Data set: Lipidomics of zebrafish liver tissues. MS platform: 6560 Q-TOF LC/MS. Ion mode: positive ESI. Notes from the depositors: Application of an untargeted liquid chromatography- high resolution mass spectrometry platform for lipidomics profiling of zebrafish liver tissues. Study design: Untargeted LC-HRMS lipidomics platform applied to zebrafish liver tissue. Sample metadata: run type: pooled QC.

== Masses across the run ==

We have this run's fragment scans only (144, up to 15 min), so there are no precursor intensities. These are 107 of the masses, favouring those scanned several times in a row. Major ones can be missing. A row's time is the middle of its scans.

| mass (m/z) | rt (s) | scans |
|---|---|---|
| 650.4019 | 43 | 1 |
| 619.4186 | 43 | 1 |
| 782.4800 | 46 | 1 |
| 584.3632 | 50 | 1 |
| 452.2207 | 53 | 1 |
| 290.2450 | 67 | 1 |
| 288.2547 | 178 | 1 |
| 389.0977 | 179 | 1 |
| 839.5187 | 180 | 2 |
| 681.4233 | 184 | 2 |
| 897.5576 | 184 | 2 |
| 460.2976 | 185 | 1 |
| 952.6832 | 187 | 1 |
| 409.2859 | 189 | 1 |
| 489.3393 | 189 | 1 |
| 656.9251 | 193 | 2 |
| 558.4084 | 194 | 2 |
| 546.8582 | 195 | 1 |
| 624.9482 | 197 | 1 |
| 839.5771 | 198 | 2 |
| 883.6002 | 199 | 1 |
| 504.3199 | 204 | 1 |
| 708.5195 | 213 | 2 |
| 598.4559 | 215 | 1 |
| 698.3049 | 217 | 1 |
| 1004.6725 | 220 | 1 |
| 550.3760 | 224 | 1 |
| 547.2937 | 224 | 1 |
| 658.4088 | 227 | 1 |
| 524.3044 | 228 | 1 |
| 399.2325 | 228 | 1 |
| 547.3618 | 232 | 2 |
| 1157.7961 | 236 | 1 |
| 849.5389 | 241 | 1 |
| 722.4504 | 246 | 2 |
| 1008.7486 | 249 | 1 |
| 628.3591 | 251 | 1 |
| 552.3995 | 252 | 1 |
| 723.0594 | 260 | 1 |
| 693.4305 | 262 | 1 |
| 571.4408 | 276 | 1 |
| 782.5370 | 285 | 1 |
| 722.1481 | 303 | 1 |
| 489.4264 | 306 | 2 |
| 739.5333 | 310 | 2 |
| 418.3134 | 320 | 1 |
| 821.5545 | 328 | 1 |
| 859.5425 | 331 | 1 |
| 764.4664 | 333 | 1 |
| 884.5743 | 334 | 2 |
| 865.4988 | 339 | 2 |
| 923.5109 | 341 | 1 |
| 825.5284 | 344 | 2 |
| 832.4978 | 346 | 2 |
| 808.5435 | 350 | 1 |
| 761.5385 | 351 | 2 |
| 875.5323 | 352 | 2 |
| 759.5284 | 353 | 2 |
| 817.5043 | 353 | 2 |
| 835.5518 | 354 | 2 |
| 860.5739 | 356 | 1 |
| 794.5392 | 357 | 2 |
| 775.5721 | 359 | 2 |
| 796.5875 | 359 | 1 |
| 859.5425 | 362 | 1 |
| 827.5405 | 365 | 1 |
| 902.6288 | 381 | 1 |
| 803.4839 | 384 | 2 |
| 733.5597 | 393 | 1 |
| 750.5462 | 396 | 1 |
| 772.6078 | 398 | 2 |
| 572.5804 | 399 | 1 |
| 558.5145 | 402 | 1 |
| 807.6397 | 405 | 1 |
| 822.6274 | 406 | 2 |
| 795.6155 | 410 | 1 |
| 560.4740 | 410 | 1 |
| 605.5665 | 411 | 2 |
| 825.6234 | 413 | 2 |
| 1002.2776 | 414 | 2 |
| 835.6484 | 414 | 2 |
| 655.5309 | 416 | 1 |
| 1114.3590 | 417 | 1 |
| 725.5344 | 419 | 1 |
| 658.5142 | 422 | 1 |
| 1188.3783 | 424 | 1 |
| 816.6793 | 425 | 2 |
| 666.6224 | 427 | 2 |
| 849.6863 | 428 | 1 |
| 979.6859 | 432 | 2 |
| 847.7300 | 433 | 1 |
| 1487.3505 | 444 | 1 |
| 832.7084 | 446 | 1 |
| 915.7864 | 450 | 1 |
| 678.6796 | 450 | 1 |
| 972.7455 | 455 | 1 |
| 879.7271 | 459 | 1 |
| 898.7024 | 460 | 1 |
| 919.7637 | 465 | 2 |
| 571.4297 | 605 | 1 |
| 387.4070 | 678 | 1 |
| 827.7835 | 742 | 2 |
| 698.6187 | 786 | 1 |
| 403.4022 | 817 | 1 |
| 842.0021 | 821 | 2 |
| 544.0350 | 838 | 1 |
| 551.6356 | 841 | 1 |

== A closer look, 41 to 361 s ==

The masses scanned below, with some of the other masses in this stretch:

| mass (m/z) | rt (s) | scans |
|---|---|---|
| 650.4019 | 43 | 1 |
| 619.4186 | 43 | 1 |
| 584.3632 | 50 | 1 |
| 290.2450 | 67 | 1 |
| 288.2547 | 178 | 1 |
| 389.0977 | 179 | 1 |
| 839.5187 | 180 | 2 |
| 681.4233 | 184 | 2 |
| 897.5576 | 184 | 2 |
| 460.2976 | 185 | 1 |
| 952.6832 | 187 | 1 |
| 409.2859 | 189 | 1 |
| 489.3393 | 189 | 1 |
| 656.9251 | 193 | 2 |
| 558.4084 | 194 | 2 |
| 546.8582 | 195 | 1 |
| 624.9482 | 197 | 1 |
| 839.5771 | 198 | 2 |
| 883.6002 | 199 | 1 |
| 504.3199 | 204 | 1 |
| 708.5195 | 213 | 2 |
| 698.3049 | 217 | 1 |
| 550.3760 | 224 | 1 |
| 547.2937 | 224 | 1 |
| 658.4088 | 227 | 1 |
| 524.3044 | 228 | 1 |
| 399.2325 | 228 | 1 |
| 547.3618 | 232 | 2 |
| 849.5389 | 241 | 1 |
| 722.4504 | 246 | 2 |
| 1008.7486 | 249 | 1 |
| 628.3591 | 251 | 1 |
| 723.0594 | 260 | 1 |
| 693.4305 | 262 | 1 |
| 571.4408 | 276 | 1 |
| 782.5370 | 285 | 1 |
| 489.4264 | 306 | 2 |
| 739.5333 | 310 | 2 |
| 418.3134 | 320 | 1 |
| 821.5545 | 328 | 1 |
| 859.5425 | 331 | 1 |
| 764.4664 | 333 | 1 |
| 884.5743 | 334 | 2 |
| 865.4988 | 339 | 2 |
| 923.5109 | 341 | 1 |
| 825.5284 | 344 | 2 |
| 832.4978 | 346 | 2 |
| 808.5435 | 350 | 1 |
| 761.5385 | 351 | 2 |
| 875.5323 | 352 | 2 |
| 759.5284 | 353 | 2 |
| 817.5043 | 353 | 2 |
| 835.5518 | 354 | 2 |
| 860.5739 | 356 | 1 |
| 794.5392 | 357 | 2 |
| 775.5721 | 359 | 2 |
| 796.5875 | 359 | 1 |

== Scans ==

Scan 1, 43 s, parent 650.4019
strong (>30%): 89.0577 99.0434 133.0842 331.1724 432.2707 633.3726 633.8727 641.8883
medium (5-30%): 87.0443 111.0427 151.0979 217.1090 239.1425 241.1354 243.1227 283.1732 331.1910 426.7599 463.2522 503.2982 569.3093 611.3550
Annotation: Ion formula C28H60NO15+; adduct and structure open. A better scan would help confirm this.

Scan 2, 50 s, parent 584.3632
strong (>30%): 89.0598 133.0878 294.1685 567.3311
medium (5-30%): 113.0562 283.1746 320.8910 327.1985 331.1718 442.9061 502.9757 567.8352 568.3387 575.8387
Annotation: Losses from the precursor: NH3 to 567.3311. Small ions: 89.0598 C4H9O2+.

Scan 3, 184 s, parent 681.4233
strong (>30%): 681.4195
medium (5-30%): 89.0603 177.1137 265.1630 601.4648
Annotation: Tentative composition C32H66KO12+. This ion alone may not settle the call.

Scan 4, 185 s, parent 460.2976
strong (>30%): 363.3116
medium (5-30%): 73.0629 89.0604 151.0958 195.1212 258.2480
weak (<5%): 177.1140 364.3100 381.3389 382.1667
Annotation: Assigned ions: 363.3116 C20H43O5+, 151.0958 C6H15O4+, 89.0604 C4H9O2+. [M+NH4]+ of C20H42O8S; a weak lead is CCCCCCCCCCCCOCCOCCOCCOCCOS(=O)(=O)O or something close to it. Class: Organic sulfuric acids and derivatives.

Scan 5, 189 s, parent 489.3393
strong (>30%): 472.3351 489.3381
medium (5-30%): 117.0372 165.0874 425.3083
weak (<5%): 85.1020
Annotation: Formula candidates: C25H49N2O5S+, score 0.15. Small ions: 85.1020 C6H13+.

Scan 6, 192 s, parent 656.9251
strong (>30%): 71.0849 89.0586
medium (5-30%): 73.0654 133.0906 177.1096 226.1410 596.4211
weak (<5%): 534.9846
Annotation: Small ions: 89.0586 C4H9O2+, 73.0654 C4H9O+, 71.0849 C5H11+.

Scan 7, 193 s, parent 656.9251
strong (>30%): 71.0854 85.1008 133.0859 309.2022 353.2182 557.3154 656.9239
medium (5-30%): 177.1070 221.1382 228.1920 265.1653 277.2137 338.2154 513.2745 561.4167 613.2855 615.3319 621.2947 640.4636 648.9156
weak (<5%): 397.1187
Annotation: Small ions: 85.1008 C6H13+, 71.0854 C5H11+.

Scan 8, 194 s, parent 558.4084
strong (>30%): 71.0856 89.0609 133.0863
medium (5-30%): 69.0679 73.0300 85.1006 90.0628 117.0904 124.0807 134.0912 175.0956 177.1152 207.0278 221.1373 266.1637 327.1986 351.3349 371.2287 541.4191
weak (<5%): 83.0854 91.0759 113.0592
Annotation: Small ions: 133.0863 C6H13O3+, 85.1006 C6H13+, 71.0856 C5H11+.

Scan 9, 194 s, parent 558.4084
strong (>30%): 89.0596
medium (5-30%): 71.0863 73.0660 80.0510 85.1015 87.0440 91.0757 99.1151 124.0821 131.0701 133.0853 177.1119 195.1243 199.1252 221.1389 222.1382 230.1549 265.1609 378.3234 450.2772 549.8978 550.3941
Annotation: Small ions: 91.0757 C4H11O2+, 89.0596 C4H9O2+, 87.0440 C4H7O2+, 85.1015 C6H13+, 71.0863 C5H11+.

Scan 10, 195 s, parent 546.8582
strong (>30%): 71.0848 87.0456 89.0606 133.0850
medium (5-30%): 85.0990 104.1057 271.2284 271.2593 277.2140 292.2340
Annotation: Small ions: 89.0606 C4H9O2+, 71.0848 C5H11+.

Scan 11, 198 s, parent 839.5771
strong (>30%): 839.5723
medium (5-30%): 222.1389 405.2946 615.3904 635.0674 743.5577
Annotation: [M+Na]+ of C41H84O15; a weak lead is CCCCCCCCCCCCCOCCOCCOCCOCCOCCOCCOCCOCCOCCOCCOCCOCCOCCOCCO or something close to it. This ion alone may not settle the call.

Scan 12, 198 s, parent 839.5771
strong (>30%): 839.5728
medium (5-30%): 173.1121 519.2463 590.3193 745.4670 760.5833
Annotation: Tentative composition C41H84NaO15+. This ion alone may not settle the call.

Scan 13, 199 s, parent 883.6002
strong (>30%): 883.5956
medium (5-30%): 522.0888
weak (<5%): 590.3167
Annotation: Tentative composition C43H88NaO16+. This ion alone may not settle the call.

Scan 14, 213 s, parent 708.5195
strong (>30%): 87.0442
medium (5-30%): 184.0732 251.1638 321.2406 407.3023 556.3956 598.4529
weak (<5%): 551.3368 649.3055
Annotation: Formula candidates: C37H75NO9P+, score 0.27. Small ions: 87.0442 C4H7O2+.

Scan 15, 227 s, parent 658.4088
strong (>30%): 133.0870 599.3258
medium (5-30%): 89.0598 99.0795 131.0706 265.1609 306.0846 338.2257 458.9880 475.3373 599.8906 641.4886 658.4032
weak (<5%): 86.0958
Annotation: Small ions: 131.0706 C6H11O3+, 89.0598 C4H9O2+.

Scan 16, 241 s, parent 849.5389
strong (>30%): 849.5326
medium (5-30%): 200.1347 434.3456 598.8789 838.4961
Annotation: Tentative composition C42H82KO14+. This ion alone may not settle the call.

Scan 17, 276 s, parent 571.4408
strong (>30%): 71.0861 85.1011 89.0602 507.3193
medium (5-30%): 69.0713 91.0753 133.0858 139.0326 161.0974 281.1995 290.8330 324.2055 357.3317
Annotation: Small ions: 91.0753 C4H11O2+, 89.0602 C4H9O2+, 85.1011 C6H13+, 71.0861 C5H11+.

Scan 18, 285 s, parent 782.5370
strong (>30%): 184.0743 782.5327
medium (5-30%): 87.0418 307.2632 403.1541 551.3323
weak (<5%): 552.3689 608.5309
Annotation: Assigned ions: 551.3323 C27H52O9P+, 307.2632 C20H35O2+. Tentative composition C43H77NO9P+.

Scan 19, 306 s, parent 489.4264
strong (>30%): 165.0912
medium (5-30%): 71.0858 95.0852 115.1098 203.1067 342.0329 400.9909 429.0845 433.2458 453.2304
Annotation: Small ions: 95.0852 C7H11+, 71.0858 C5H11+.

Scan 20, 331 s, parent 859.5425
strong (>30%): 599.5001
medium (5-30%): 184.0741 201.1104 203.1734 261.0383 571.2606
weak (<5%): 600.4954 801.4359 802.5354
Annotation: Likely the lipid PI 36:4 (C45H79O13P, [M+H]+).

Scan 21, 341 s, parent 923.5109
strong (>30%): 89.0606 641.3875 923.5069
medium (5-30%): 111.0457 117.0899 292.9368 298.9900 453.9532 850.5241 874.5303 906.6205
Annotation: Tentative composition C47H81KO13P+.

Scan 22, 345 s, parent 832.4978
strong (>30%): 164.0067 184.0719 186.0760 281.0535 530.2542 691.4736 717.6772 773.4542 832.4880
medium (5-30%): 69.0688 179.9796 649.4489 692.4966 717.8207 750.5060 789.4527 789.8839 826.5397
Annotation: Losses from the precursor: C2H8NO4P to 691.4736. Small ions: 69.0688 C5H9+.

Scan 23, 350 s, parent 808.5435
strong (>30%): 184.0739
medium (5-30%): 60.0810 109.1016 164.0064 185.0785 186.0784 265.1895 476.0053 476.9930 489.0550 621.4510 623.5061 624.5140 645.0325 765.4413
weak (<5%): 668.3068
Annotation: Small ions: 109.1016 C8H13+, 60.0810 C3H10N+.

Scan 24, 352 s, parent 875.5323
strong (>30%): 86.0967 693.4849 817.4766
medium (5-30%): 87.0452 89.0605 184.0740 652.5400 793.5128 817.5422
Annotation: Small ions: 89.0605 C4H9O2+, 86.0967 C5H12N+.

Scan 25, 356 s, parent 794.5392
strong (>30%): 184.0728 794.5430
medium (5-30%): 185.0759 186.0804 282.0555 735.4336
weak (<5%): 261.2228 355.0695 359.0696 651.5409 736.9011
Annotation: Likely the lipid PC 36:6;O (C44H76NO9P, [M+H]+).

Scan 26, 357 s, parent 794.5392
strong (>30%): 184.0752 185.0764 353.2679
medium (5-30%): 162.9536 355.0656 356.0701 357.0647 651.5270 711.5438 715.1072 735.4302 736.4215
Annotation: Fragment formulas: 353.2679 C21H37O4+, 184.0752 C12H10NO+. Likely the lipid PC 36:6;O (C44H76NO9P, [M+H]+).

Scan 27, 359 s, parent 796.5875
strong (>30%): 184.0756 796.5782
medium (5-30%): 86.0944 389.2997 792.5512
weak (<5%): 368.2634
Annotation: C45H83NO8P+; most likely C45H82NO8P as [M+H]+. No structure assigned.

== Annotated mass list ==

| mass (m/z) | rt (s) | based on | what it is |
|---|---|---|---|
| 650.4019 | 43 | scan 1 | probably C28H60NO15+ |
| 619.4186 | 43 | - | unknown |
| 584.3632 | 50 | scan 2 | unknown |
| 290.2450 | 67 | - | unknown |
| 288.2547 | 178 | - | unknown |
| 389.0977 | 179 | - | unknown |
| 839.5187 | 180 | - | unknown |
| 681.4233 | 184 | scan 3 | tentatively C32H66KO12+ |
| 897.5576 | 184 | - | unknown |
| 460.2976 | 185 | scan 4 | tentatively CCCCCCCCCCCCOCCOCCOCCOCCOS(=O)(=O)O or an isomer, C20H42O8S [M+NH4]+, usually a lab contaminant |
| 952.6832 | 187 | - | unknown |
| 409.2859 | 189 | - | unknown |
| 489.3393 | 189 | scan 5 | unknown |
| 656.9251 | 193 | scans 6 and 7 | unknown |
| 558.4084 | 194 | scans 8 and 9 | unknown |
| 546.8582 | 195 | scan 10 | unknown |
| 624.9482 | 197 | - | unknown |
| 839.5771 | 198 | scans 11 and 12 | tentatively CCCCCCCCCCCCCOCCOCCOCCOCCOCCOCCOCCOCCOCCOCCOCCOCCOCCOCCO or an isomer, C41H84O15 [M+Na]+, usually a lab contaminant |
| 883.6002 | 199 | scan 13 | tentatively C43H88NaO16+ |
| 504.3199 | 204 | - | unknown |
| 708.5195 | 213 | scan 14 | unknown |
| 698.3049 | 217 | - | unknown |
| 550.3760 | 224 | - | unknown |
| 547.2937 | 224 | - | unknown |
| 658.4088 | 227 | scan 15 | unknown |
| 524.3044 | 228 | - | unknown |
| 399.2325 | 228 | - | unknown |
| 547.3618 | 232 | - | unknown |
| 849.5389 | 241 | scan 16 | tentatively C42H82KO14+ |
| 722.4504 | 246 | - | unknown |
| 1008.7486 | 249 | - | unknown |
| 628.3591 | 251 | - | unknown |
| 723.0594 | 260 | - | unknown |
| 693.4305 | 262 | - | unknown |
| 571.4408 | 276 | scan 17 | unknown |
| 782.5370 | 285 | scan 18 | tentatively C43H77NO9P+ |
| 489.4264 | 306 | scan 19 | unknown |
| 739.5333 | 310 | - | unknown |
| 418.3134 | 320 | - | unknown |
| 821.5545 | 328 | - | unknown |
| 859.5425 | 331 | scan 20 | likely PI 36:4, C45H79O13P [M+H]+ |
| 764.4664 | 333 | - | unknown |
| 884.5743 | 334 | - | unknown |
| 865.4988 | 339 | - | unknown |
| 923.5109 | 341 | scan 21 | tentatively C47H81KO13P+ |
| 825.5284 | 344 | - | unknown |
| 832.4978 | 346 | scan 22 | unknown |
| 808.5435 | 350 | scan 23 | unknown |
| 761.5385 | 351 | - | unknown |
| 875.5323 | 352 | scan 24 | unknown |
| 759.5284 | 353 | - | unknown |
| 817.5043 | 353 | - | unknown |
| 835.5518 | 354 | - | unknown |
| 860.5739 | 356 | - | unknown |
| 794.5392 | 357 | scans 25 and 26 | likely PC 36:6;O, C44H76NO9P [M+H]+ |
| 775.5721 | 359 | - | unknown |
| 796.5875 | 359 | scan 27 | probably C45H82NO8P [M+H]+ |